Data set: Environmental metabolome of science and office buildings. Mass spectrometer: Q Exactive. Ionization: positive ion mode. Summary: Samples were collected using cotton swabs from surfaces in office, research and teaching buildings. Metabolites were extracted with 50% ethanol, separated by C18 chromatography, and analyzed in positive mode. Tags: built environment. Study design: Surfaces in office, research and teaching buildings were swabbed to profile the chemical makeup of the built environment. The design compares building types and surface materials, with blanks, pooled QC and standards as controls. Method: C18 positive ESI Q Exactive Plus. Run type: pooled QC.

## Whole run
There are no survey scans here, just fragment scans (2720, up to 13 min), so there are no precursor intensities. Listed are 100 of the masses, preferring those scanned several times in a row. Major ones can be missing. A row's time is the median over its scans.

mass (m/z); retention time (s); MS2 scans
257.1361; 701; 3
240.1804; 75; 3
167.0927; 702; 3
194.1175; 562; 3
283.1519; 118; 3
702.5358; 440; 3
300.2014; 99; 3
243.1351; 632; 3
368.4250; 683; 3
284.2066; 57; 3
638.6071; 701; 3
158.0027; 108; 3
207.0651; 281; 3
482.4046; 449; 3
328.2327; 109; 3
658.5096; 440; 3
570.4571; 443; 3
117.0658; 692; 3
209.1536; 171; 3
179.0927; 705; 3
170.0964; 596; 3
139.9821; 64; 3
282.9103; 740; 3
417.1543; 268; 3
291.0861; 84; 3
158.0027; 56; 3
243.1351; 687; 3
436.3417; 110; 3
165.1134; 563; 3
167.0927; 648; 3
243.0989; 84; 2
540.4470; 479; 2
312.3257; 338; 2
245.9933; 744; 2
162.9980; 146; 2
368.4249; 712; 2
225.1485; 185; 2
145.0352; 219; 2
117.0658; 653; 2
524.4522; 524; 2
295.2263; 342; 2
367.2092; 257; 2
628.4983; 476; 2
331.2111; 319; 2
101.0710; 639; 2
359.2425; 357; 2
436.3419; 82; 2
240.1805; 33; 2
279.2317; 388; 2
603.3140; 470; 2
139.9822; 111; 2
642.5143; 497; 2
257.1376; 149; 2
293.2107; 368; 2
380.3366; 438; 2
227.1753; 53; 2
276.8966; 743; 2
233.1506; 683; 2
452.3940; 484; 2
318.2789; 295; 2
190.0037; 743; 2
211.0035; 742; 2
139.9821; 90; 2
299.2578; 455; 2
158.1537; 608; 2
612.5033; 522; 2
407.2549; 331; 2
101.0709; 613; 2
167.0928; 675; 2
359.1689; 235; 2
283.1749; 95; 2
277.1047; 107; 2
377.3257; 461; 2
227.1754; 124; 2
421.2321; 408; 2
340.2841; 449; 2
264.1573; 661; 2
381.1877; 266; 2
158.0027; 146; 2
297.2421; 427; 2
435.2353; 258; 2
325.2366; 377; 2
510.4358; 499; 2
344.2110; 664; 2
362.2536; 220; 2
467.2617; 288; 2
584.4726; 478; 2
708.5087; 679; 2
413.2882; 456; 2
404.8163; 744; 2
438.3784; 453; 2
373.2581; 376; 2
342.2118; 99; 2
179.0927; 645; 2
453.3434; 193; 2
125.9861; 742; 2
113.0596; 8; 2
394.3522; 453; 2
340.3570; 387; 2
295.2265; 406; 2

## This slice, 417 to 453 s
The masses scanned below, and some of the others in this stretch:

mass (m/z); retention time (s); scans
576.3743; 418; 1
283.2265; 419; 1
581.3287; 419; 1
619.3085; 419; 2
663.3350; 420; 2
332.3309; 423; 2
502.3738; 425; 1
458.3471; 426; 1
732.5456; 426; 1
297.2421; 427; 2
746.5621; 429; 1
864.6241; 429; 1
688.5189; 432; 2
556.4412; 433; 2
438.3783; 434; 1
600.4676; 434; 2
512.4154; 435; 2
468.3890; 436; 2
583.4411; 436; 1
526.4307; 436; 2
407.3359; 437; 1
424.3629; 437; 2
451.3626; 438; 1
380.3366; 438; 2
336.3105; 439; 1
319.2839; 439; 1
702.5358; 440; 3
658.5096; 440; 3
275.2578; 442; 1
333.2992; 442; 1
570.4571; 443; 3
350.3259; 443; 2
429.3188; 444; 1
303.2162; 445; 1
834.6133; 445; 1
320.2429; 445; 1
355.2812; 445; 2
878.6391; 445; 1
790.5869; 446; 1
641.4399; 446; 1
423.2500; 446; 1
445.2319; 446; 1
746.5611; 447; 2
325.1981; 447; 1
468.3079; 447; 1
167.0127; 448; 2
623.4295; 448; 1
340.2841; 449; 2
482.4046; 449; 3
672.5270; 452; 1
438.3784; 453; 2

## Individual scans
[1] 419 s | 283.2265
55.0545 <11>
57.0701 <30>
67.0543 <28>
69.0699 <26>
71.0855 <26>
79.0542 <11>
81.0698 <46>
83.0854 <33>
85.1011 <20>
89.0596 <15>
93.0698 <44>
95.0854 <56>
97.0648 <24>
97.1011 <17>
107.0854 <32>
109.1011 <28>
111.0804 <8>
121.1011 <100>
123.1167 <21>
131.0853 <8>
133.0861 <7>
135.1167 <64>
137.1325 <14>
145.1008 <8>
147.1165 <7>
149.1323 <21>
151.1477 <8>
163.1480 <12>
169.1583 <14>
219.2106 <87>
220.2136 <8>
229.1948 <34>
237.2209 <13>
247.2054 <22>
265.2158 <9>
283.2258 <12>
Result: Composition C17H31O3+; not identified further. Confidence 0.99.
Assigned peaks:
- m/z 283.2258 C17H31O3+ (precursor)
- m/z 265.2158 C17H29O2+ (H2O lost)
- m/z 247.2054 C17H27O+ (2 H2O lost)
- m/z 237.2209 C16H29O+ (CH2O2 lost)
- m/z 229.1948 C17H25+ (3 H2O lost)
- m/z 219.2106 C16H27+ (CH2O2 + H2O lost)
- m/z 169.1583 C11H21O+
- m/z 163.1480 C12H19+
- m/z 151.1477 C11H19+
- m/z 149.1323 C11H17+
- m/z 147.1165 C11H15+
- m/z 145.1008 C11H13+
- m/z 137.1325 C10H17+
- m/z 135.1167 C10H15+
- m/z 131.0853 C10H11+
- m/z 123.1167 C9H15+
- m/z 121.1011 C9H13+
- m/z 111.0804 C7H11O+
- m/z 109.1011 C8H13+
- m/z 107.0854 C8H11+
- m/z 97.1011 C7H13+
- m/z 97.0648 C6H9O+
- m/z 95.0854 C7H11+
- m/z 93.0698 C7H9+
- m/z 85.1011 C6H13+
- m/z 83.0854 C6H11+
- m/z 81.0698 C6H9+
- m/z 79.0542 C6H7+
- m/z 71.0855 C5H11+
- m/z 69.0699 C5H9+
- m/z 67.0543 C5H7+
- m/z 57.0701 C4H9+
- m/z 55.0545 C4H7+

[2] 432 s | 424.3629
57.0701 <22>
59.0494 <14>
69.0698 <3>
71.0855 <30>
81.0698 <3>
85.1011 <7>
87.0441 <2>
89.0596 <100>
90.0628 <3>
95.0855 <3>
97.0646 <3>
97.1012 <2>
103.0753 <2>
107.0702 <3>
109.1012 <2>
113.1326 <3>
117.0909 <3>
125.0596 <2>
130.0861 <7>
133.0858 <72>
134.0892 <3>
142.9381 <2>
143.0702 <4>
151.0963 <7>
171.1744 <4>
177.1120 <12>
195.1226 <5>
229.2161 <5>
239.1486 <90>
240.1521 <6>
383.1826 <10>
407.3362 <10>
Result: Likely Laureth-5, CCCCCCCCCCCCOCCOCCOCCOCCOCCO or a close isomer (C22H46O6, [M+NH4]+). Confidence 0.75.
Assigned peaks:
- m/z 407.3362 C22H47O6+ (NH3 lost)
- m/z 239.1486 C10H23O6+
- m/z 229.2161 C14H29O2+
- m/z 195.1226 C8H19O5+
- m/z 171.1744 C11H23O+
- m/z 151.0963 C6H15O4+
- m/z 143.0702 C7H11O3+
- m/z 85.1011 C6H13+
- m/z 71.0855 C5H11+
- m/z 59.0494 C3H7O+
- m/z 57.0701 C4H9+
Possible structures for C22H46O6 [M+NH4]+ (probability):
- Laureth-5, CCCCCCCCCCCCOCCOCCOCCOCCOCCO (47%)
- CCCCCCCCCCC(C)OCCOCCOCCOCCOCCO (17%)
- CCCCCCCCCC(CC)OCCOCCOCCOCCOCCO (9%)
- CCCCCCCC(CCCC)OCCOCCOCCOCCOCCO (4%)
- none of these (23%)

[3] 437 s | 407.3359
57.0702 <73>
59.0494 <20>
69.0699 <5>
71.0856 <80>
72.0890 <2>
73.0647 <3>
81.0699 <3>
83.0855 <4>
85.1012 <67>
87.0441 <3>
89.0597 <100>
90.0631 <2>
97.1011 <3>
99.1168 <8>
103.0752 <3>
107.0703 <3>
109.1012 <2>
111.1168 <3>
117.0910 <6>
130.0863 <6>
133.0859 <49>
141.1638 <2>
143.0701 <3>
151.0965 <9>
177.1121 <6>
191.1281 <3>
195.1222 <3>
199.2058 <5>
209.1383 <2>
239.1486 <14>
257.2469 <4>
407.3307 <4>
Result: Comes out with scan 2, and together they fit one molecule, C22H46O6, as [M+NH4]+ there and [M+H]+ here. That would make the ion C22H47O6+.
Assigned peaks:
- m/z 239.1486 C10H23O6+
- m/z 199.2058 C13H27O+
- m/z 151.0965 C6H15O4+
- m/z 117.0910 C6H13O2+
- m/z 99.1168 C7H15+
- m/z 85.1012 C6H13+
- m/z 83.0855 C6H11+
- m/z 71.0856 C5H11+
- m/z 69.0699 C5H9+
- m/z 59.0494 C3H7O+
- m/z 57.0702 C4H9+
Possible structures for C22H46O6 [M+H]+ (probability):
- CCCCCCCCCCOCC(C)OCC(C)OCCOCCOCCO (in silico) (15%)
- none of these (85%)

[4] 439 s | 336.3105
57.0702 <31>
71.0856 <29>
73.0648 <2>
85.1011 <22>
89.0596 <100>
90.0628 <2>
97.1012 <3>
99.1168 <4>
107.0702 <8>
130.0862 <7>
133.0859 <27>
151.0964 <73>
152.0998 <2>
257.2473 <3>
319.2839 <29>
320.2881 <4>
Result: Likely Triethylene Glycol Monododecyl Ether, CCCCCCCCCCCCOCCOCCOCCO or a close isomer (C18H38O4, [M+NH4]+). Confidence 0.79. Class: Organooxygen compounds.
Assigned peaks:
- m/z 319.2839 C18H39O4+ (NH3 lost)
- m/z 151.0964 C6H15O4+
- m/z 107.0702 C4H11O3+
- m/z 85.1011 C6H13+
- m/z 71.0856 C5H11+
- m/z 57.0702 C4H9+

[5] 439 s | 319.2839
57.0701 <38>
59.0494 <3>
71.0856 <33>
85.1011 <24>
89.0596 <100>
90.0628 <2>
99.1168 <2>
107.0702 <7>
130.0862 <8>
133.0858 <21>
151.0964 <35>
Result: Comes out with scan 4, and the two masses fit one molecule, C18H38O4, as [M+NH4]+ there and [M+H]+ here. [M+H]+, C18H38O4, CCCCCCCCCCCCOCCOCCOCCO, Triethylene Glycol Monododecyl Ether [level 2] The spectrum does not place double bonds or branches.
Assigned peaks:
- m/z 151.0964 C6H15O4+
- m/z 107.0702 C4H11O3+
- m/z 99.1168 C7H15+
- m/z 85.1011 C6H13+
- m/z 71.0856 C5H11+
- m/z 57.0701 C4H9+

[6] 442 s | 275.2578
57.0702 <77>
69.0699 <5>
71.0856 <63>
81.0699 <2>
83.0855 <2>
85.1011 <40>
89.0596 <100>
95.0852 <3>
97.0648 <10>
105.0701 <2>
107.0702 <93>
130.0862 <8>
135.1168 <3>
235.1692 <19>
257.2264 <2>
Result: Likely 2-(2-dodecoxyethoxy)ethanol, CCCCCCCCCCCCOCCOCCO or a close isomer (C16H34O3, [M+H]+). Confidence 0.76.
Assigned peaks:
- m/z 107.0702 C4H11O3+
- m/z 97.0648 C6H9O+
- m/z 85.1011 C6H13+
- m/z 71.0856 C5H11+
- m/z 69.0699 C5H9+
- m/z 57.0702 C4H9+

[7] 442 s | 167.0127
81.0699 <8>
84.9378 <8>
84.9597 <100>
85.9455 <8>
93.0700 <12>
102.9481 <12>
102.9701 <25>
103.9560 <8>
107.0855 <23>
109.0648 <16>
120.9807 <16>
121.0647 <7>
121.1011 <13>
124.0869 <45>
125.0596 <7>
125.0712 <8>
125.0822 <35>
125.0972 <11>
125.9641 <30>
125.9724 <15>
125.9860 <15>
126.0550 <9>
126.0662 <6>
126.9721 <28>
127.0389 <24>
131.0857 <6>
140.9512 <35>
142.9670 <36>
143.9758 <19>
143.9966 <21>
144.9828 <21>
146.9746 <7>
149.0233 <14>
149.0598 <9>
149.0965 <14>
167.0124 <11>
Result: Reads as inorganic or metal-containing ion. This scan alone may not settle the call. Confidence 0.78.

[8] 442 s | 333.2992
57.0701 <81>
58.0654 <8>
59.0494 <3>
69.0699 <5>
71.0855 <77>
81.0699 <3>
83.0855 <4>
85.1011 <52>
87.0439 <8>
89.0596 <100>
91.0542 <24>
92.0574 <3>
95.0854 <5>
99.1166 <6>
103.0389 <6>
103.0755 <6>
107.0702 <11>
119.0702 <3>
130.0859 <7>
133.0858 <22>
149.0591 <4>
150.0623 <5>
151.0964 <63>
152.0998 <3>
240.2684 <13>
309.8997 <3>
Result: Tentatively 2-[2-(2-tridecoxyethoxy)ethoxy]ethanol, CCCCCCCCCCCCCOCCOCCOCCO or a related isomer (C19H40O4, [M+H]+). Confidence 0.56. Class: Organooxygen compounds.
Assigned peaks:
- m/z 151.0964 C6H15O4+
- m/z 107.0702 C4H11O3+
- m/z 103.0755 C5H11O2+
- m/z 103.0389 C4H7O3+
- m/z 99.1166 C7H15+
- m/z 95.0854 C7H11+
- m/z 91.0542 C7H7+
- m/z 87.0439 C4H7O2+
- m/z 85.1011 C6H13+
- m/z 71.0855 C5H11+
- m/z 69.0699 C5H9+
- m/z 57.0701 C4H9+

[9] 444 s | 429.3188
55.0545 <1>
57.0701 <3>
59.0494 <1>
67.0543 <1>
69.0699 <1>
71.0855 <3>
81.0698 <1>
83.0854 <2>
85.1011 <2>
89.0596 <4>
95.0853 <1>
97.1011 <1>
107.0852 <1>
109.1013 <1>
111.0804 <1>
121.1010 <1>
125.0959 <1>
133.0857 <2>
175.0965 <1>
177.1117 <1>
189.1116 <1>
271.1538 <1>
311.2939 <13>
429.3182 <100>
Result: Ion C22H46NaO6+, likely [M+Na]+ of C22H46O6; structure open. Another ion of the same compound would help confirm this. Confidence 0.77.
Assigned peaks:
- m/z 429.3182 C22H46NaO6+ (precursor)
- m/z 311.2939 C20H39O2+
- m/z 175.0965 C8H15O4+
- m/z 125.0959 C8H13O+
- m/z 121.1010 C9H13+
- m/z 111.0804 C7H11O+
- m/z 109.1013 C8H13+
- m/z 107.0852 C8H11+
- m/z 97.1011 C7H13+
- m/z 95.0853 C7H11+
- m/z 85.1011 C6H13+
- m/z 83.0854 C6H11+
- m/z 81.0698 C6H9+
- m/z 71.0855 C5H11+
- m/z 69.0699 C5H9+
- m/z 59.0494 C3H7O+
- m/z 57.0701 C4H9+
- m/z 55.0545 C4H7+

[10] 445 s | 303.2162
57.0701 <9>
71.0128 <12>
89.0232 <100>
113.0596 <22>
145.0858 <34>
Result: Tentatively dibutyl 2-butoxybutanedioate, CCCCOC(=O)CC(OCCCC)C(=O)OCCCC (C16H30O5, [M+H]+). Confidence 0.59.
Assigned peaks:
- m/z 145.0858 C7H13O3+
- m/z 113.0596 C6H9O2+
- m/z 89.0232 C3H5O3+
- m/z 71.0128 C3H3O2+
- m/z 57.0701 C4H9+
Possible structures for C16H30O5 [M+H]+ (probability):
- dibutyl 2-butoxybutanedioate, CCCCOC(=O)CC(OCCCC)C(=O)OCCCC (59%)
- bis(2-methylpropyl) 2-(2-methylpropoxy)butanedioate, CC(C)COC(=O)CC(OCC(C)C)C(=O)OCC(C)C (9%)
- none of these (32%)

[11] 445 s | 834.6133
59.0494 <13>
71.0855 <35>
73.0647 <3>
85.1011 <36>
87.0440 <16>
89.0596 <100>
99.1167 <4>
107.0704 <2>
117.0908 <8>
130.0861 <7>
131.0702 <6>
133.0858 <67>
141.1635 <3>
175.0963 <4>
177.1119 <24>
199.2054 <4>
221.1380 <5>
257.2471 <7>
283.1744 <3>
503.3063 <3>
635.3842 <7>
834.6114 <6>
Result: Tentatively CCCCCCCCCCCCCOCCOCCOCCOCCOCCOCCOCCOCCOCCOCCOCCOCCOCCOCCO or a related isomer (C41H84O15, [M+NH4]+). Confidence 0.51.
Assigned peaks:
- m/z 834.6114 C41H88NO15+ (precursor)
- m/z 635.3842 C28H59O15+
- m/z 257.2471 C16H33O2+
- m/z 221.1380 C10H21O5+
- m/z 199.2054 C13H27O+
- m/z 177.1119 C8H17O4+
- m/z 133.0858 C6H13O3+
- m/z 131.0702 C6H11O3+
- m/z 117.0908 C6H13O2+
- m/z 99.1167 C7H15+
- m/z 89.0596 C4H9O2+
- m/z 87.0440 C4H7O2+
- m/z 85.1011 C6H13+
- m/z 71.0855 C5H11+
- m/z 59.0494 C3H7O+
Possible structures for C41H84O15 [M+NH4]+ (probability):
- CCCCCCCCCCCCCOCCOCCOCCOCCOCCOCCOCCOCCOCCOCCOCCOCCOCCOCCO (37%)
- CC(C)CCCCCCCCCCOCCOCCOCCOCCOCCOCCOCCOCCOCCOCCOCCOCCOCCOCCO (5%)
- none of these (58%)

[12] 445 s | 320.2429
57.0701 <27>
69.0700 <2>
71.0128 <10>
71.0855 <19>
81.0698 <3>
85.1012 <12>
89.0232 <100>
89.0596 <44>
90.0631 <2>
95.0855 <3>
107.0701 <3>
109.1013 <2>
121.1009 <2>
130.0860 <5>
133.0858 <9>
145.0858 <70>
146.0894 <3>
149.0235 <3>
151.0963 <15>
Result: Comes out with scan 10, and together they fit one molecule, C16H30O5, as [M+H]+ there and [M+NH4]+ here. Tentatively dibutyl 2-butoxybutanedioate, CCCCOC(=O)CC(OCCCC)C(=O)OCCCC (C16H30O5, [M+NH4]+). Confidence 0.50.
Assigned peaks:
- m/z 151.0963 C6H15O4+
- m/z 145.0858 C7H13O3+
- m/z 133.0858 C6H13O3+
- m/z 89.0596 C4H9O2+
- m/z 89.0232 C3H5O3+
- m/z 85.1012 C6H13+
- m/z 71.0855 C5H11+
- m/z 71.0128 C3H3O2+
- m/z 57.0701 C4H9+
Possible structures for C16H30O5 [M+NH4]+ (probability):
- dibutyl 2-butoxybutanedioate, CCCCOC(=O)CC(OCCCC)C(=O)OCCCC (50%)
- bis(2-methylpropyl) 2-(2-methylpropoxy)butanedioate, CC(C)COC(=O)CC(OCC(C)C)C(=O)OCC(C)C (15%)
- bis(2-methylpropyl) 2-butoxybutanedioate, CCCCOC(CC(=O)OCC(C)C)C(=O)OCC(C)C (4%)
- none of these (31%)

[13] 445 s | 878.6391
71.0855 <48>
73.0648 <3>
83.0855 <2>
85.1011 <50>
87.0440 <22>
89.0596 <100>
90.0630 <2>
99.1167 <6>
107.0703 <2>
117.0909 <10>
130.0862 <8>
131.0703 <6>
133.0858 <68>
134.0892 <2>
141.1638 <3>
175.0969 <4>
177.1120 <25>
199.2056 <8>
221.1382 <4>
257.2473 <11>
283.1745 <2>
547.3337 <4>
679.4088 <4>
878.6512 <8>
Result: Tentatively CCCCCCCCCCCCCOCCOCCOCCOCCOCCOCCOCCOCCOCCOCCOCCOCCOCCOCCOCCO or a related isomer (C43H88O16, [M+NH4]+). Confidence 0.52.
Assigned peaks:
- m/z 257.2473 C16H33O2+
- m/z 221.1382 C10H21O5+
- m/z 199.2056 C13H27O+
- m/z 177.1120 C8H17O4+
- m/z 133.0858 C6H13O3+
- m/z 131.0703 C6H11O3+
- m/z 117.0909 C6H13O2+
- m/z 99.1167 C7H15+
- m/z 89.0596 C4H9O2+
- m/z 87.0440 C4H7O2+
- m/z 85.1011 C6H13+
- m/z 71.0855 C5H11+
Possible structures for C43H88O16 [M+NH4]+ (probability):
- CCCCCCCCCCCCCOCCOCCOCCOCCOCCOCCOCCOCCOCCOCCOCCOCCOCCOCCOCCO (14%)
- none of these (86%)

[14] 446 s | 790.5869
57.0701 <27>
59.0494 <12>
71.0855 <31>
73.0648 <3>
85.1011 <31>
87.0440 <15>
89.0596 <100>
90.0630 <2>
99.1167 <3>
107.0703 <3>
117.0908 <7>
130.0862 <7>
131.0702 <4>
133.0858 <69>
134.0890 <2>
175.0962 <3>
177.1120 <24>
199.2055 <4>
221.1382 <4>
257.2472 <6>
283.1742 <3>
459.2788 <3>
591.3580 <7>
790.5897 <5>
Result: Ion C39H84NO14+, likely [M+NH4]+ of C39H80O14; structure open. Confidence 0.88. Class: Organooxygen compounds.
Assigned peaks:
- m/z 790.5897 C39H84NO14+ (precursor)
- m/z 591.3580 C26H55O14+
- m/z 257.2472 C16H33O2+
- m/z 199.2055 C13H27O+
- m/z 177.1120 C8H17O4+
- m/z 133.0858 C6H13O3+
- m/z 131.0702 C6H11O3+
- m/z 117.0908 C6H13O2+
- m/z 89.0596 C4H9O2+
- m/z 87.0440 C4H7O2+
- m/z 85.1011 C6H13+
- m/z 71.0855 C5H11+
- m/z 59.0494 C3H7O+
- m/z 57.0701 C4H9+
Possible structures for C39H80O14 [M+NH4]+ (probability):
- CCCCCCCCCCCCCOCCOCCOCCOCCOCCOCCOCCOCCOCCOCCOCCOCCOCCO (26%)
- CC(C)CCCCCCCCCCOCCOCCOCCOCCOCCOCCOCCOCCOCCOCCOCCOCCOCCO (5%)
- none of these (69%)

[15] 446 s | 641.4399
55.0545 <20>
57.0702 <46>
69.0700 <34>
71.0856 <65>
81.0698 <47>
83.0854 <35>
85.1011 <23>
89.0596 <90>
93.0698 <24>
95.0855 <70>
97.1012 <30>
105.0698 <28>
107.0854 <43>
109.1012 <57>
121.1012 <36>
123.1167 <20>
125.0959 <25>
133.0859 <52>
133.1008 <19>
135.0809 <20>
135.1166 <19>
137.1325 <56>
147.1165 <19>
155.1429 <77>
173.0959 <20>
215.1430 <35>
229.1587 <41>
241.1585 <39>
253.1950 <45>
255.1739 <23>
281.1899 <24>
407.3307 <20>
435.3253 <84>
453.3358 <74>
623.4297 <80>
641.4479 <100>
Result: Precursor loses H2O to 623.4297. Small ions: 155.1429 C10H19O+, 147.1165 C11H15+, 137.1325 C10H17+, 135.1166 C10H15+, 135.0809 C9H11O+, 133.1008 C10H13+, 133.0859 C6H13O3+, 125.0959 C8H13O+, 123.1167 C9H15+, 121.1012 C9H13+, 109.1012 C8H13+, 107.0854 C8H11+, 105.0698 C8H9+, 97.1012 C7H13+, 95.0855 C7H11+, 93.0698 C7H9+, 89.0596 C4H9O2+, 85.1011 C6H13+, 83.0854 C6H11+, 81.0698 C6H9+, 71.0856 C5H11+, 69.0700 C5H9+, 57.0702 C4H9+, 55.0545 C4H7+. Possible markers: 133.0859 (polyethylene glycol unit), 89.0596 (polyethylene glycol unit).

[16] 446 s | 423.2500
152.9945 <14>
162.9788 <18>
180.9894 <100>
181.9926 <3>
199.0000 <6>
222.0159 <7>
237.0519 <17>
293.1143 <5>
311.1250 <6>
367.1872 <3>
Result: [M+H]+ of C20H39O7P, probably dibutyl 2-dibutoxyphosphorylbutanedioate, CCCCOC(=O)CC(C(=O)OCCCC)P(=O)(OCCCC)OCCCC. Confidence 0.75.
Assigned peaks:
- m/z 311.1250 C12H24O7P+
- m/z 293.1143 C12H22O6P+
- m/z 237.0519 C8H14O6P+
- m/z 199.0000 C4H8O7P+
- m/z 180.9894 C4H6O6P+
- m/z 162.9788 C4H4O5P+
- m/z 152.9945 C3H6O5P+
Possible structures for C20H39O7P [M+H]+ (probability):
- dibutyl 2-dibutoxyphosphorylbutanedioate, CCCCOC(=O)CC(C(=O)OCCCC)P(=O)(OCCCC)OCCCC (75%)
- none of these (25%)

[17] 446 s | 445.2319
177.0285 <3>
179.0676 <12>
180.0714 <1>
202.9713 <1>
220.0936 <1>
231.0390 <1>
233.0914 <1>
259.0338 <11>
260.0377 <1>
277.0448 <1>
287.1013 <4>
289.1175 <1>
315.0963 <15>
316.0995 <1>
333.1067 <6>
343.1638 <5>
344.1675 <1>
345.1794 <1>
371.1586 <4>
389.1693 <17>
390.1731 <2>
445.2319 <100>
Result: Comes out with scan 16, and the two masses fit one molecule, C20H39O7P, as [M+H]+ there and [M+Na]+ here. Tentatively dibutyl 2-dibutoxyphosphorylbutanedioate, CCCCOC(=O)CC(C(=O)OCCCC)P(=O)(OCCCC)OCCCC (C20H39O7P, [M+Na]+). Confidence 0.54.
Assigned peaks:
- m/z 445.2319 C20H39NaO7P+ (precursor)
- m/z 389.1693 C16H31NaO7P+ (C4H8 lost)
- m/z 371.1586 C16H29NaO6P+ (C4H10O lost)
- m/z 345.1794 C15H31NaO5P+
- m/z 343.1638 C15H29NaO5P+
- m/z 333.1067 C12H23NaO7P+
- m/z 315.0963 C12H21NaO6P+
- m/z 289.1175 C11H23NaO5P+
- m/z 287.1013 C11H21NaO5P+
- m/z 277.0448 C8H15NaO7P+
- m/z 259.0338 C8H13NaO6P+
- m/z 231.0390 C7H13NaO5P+
- m/z 179.0676 C8H12NaO3+
- m/z 177.0285 C4H11NaO4P+
Possible structures for C20H39O7P [M+Na]+ (probability):
- dibutyl 2-dibutoxyphosphorylbutanedioate, CCCCOC(=O)CC(C(=O)OCCCC)P(=O)(OCCCC)OCCCC (54%)
- CC(C)COC(=O)CC(C(=O)OCC(C)C)P(=O)(OCC(C)C)OCC(C)C (in silico) (6%)
- none of these (40%)

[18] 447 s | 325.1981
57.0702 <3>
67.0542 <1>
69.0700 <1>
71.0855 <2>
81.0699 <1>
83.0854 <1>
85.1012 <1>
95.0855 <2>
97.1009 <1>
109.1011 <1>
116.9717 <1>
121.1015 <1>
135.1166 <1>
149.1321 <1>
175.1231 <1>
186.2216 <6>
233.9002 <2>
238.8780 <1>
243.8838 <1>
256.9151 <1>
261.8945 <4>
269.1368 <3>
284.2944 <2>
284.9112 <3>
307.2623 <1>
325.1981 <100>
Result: Appears at about the same time as scan 10, and the two masses fit one molecule, C16H30O5, as [M+H]+ there and [M+Na]+ here. So this ion is probably C16H30NaO5+.

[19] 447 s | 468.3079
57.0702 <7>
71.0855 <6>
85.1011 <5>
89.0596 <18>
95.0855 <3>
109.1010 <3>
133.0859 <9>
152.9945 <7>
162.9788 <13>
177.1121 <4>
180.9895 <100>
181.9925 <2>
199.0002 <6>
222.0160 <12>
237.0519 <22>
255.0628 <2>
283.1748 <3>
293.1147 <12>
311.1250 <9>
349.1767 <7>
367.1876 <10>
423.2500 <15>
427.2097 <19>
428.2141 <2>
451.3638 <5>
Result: Best ion formula, uncertain: C22H47NO7P+. Confidence 0.51.
Assigned peaks:
- m/z 423.2500 C20H40O7P+ (C2H7N lost)
- m/z 367.1876 C16H32O7P+
- m/z 311.1250 C12H24O7P+
- m/z 237.0519 C8H14O6P+
- m/z 199.0002 C4H8O7P+
- m/z 180.9895 C4H6O6P+
- m/z 162.9788 C4H4O5P+
- m/z 152.9945 C3H6O5P+
- m/z 133.0859 C6H13O3+
- m/z 89.0596 C4H9O2+
- m/z 85.1011 C6H13+
- m/z 71.0855 C5H11+
- m/z 57.0702 C4H9+

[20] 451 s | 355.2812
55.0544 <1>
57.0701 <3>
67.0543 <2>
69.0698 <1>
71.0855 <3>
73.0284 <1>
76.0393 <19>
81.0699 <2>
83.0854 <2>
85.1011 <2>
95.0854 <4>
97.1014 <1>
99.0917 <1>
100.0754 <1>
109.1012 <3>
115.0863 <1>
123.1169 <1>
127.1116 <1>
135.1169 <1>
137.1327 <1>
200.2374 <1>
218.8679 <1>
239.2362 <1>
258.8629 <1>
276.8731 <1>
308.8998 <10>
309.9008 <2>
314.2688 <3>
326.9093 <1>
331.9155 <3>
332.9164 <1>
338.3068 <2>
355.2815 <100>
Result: Appears at about the same time as scan 8, and the two masses fit one molecule, C19H40O4, as [M+H]+ there and [M+Na]+ here. So this ion is probably C19H40NaO4+.

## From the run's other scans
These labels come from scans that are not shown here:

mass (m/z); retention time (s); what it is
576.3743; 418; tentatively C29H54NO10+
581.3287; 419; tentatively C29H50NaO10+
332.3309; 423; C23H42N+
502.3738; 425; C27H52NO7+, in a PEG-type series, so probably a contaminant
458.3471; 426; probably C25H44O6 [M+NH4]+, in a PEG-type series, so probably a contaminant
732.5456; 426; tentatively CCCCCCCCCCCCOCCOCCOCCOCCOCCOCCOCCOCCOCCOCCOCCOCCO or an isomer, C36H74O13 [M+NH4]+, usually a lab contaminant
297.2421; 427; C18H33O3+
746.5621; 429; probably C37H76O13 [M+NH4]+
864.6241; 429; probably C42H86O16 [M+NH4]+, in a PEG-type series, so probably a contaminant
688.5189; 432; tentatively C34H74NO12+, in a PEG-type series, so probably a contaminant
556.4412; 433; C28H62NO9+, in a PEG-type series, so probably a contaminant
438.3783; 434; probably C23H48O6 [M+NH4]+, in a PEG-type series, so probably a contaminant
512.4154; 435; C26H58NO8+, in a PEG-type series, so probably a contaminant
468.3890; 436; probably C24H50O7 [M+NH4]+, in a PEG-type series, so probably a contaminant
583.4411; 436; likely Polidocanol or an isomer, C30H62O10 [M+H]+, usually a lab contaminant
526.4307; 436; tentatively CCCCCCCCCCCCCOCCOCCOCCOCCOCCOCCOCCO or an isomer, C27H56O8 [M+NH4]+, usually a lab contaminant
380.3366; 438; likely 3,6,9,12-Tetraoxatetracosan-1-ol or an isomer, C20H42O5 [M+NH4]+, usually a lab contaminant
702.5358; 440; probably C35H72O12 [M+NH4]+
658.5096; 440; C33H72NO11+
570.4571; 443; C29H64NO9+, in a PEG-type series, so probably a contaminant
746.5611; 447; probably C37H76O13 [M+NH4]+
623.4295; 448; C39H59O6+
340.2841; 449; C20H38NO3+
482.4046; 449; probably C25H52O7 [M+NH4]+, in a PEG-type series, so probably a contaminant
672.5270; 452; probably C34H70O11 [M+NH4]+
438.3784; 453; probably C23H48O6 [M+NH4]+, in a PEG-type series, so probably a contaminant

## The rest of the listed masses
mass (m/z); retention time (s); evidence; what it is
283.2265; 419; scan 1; C17H31O3+
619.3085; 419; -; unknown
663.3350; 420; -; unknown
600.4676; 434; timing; probably [M+NH4]+ of the molecule that gives 583.4411 (likely Polidocanol or an isomer), usually a lab contaminant
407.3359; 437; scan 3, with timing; probably [M+H]+ of the molecule that gives 424.3629 (likely Laureth-5 or an isomer), usually a lab contaminant
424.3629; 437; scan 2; likely Laureth-5 or an isomer, C22H46O6 [M+NH4]+, usually a lab contaminant
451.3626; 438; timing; probably [M+H]+ of the molecule that gives 468.3890 (C24H50O7), in a PEG-type series, so probably a contaminant
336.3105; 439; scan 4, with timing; probably [M+NH4]+ of the molecule that gives 319.2839 (putatively Triethylene Glycol Monododecyl Ether or an isomer), usually a lab contaminant
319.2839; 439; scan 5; putatively Triethylene Glycol Monododecyl Ether or an isomer, C18H38O4 [M+H]+, usually a lab contaminant
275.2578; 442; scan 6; likely 2-(2-dodecoxyethoxy)ethanol or an isomer, C16H34O3 [M+H]+, usually a lab contaminant
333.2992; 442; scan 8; tentatively 2-[2-(2-tridecoxyethoxy)ethoxy]ethanol or an isomer, C19H40O4 [M+H]+, usually a lab contaminant
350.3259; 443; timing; probably [M+NH4]+ of the molecule that gives 333.2992 (tentatively 2-[2-(2-tridecoxyethoxy)ethoxy]ethanol or an isomer), usually a lab contaminant
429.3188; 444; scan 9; probably C22H46O6 [M+Na]+
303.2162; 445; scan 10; tentatively dibutyl 2-butoxybutanedioate, C16H30O5 [M+H]+, usually a lab contaminant
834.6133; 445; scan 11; tentatively CCCCCCCCCCCCCOCCOCCOCCOCCOCCOCCOCCOCCOCCOCCOCCOCCOCCOCCO or an isomer, C41H84O15 [M+NH4]+, usually a lab contaminant
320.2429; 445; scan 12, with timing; probably [M+NH4]+ of the molecule that gives 303.2162 (tentatively dibutyl 2-butoxybutanedioate), usually a lab contaminant
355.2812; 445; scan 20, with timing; probably [M+Na]+ of the molecule that gives 333.2992 (tentatively 2-[2-(2-tridecoxyethoxy)ethoxy]ethanol or an isomer), usually a lab contaminant
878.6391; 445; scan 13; tentatively CCCCCCCCCCCCCOCCOCCOCCOCCOCCOCCOCCOCCOCCOCCOCCOCCOCCOCCOCCO or an isomer, C43H88O16 [M+NH4]+, usually a lab contaminant
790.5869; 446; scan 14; probably C39H80O14 [M+NH4]+
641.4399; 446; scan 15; unknown
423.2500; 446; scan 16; likely dibutyl 2-dibutoxyphosphorylbutanedioate, C20H39O7P [M+H]+, usually a lab contaminant
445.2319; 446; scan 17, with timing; probably [M+Na]+ of the molecule that gives 423.2500 (likely dibutyl 2-dibutoxyphosphorylbutanedioate), usually a lab contaminant
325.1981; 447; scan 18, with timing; probably [M+Na]+ of the molecule that gives 303.2162 (tentatively dibutyl 2-butoxybutanedioate), usually a lab contaminant
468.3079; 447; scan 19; tentatively C22H47NO7P+
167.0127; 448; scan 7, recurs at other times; probably an inorganic or metal-containing ion (perhaps background, or a peak's tail)

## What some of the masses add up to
- At 436 s, 2 masses probably come from one molecule, C24H50O7, in a PEG-type series, so probably a contaminant: 468.3890 [M+NH4]+ and 451.3626 [M+H]+.
- At 436 s, 2 masses probably come from one molecule, likely Polidocanol or an isomer (C30H62O10), usually a lab contaminant: 583.4411 [M+H]+ and 600.4676 [M+NH4]+.
- At 437 s, 2 masses probably come from one molecule, likely Laureth-5 or an isomer (C22H46O6), usually a lab contaminant: 424.3629 [M+NH4]+ and 407.3359 [M+H]+.
- At 439 s, 2 masses probably come from one molecule, putatively Triethylene Glycol Monododecyl Ether or an isomer (C18H38O4), usually a lab contaminant: 319.2839 [M+H]+ and 336.3105 [M+NH4]+.
- At 442 s, 3 masses probably come from one molecule, tentatively 2-[2-(2-tridecoxyethoxy)ethoxy]ethanol or an isomer (C19H40O4), usually a lab contaminant: 333.2992 [M+H]+, 355.2812 [M+Na]+ and 350.3259 [M+NH4]+.
- At 445 s, 3 masses probably come from one molecule, tentatively dibutyl 2-butoxybutanedioate (C16H30O5), usually a lab contaminant: 303.2162 [M+H]+, 325.1981 [M+Na]+ and 320.2429 [M+NH4]+.
- At 446 s, 2 masses probably come from one molecule, likely dibutyl 2-dibutoxyphosphorylbutanedioate (C20H39O7P), usually a lab contaminant: 423.2500 [M+H]+ and 445.2319 [M+Na]+.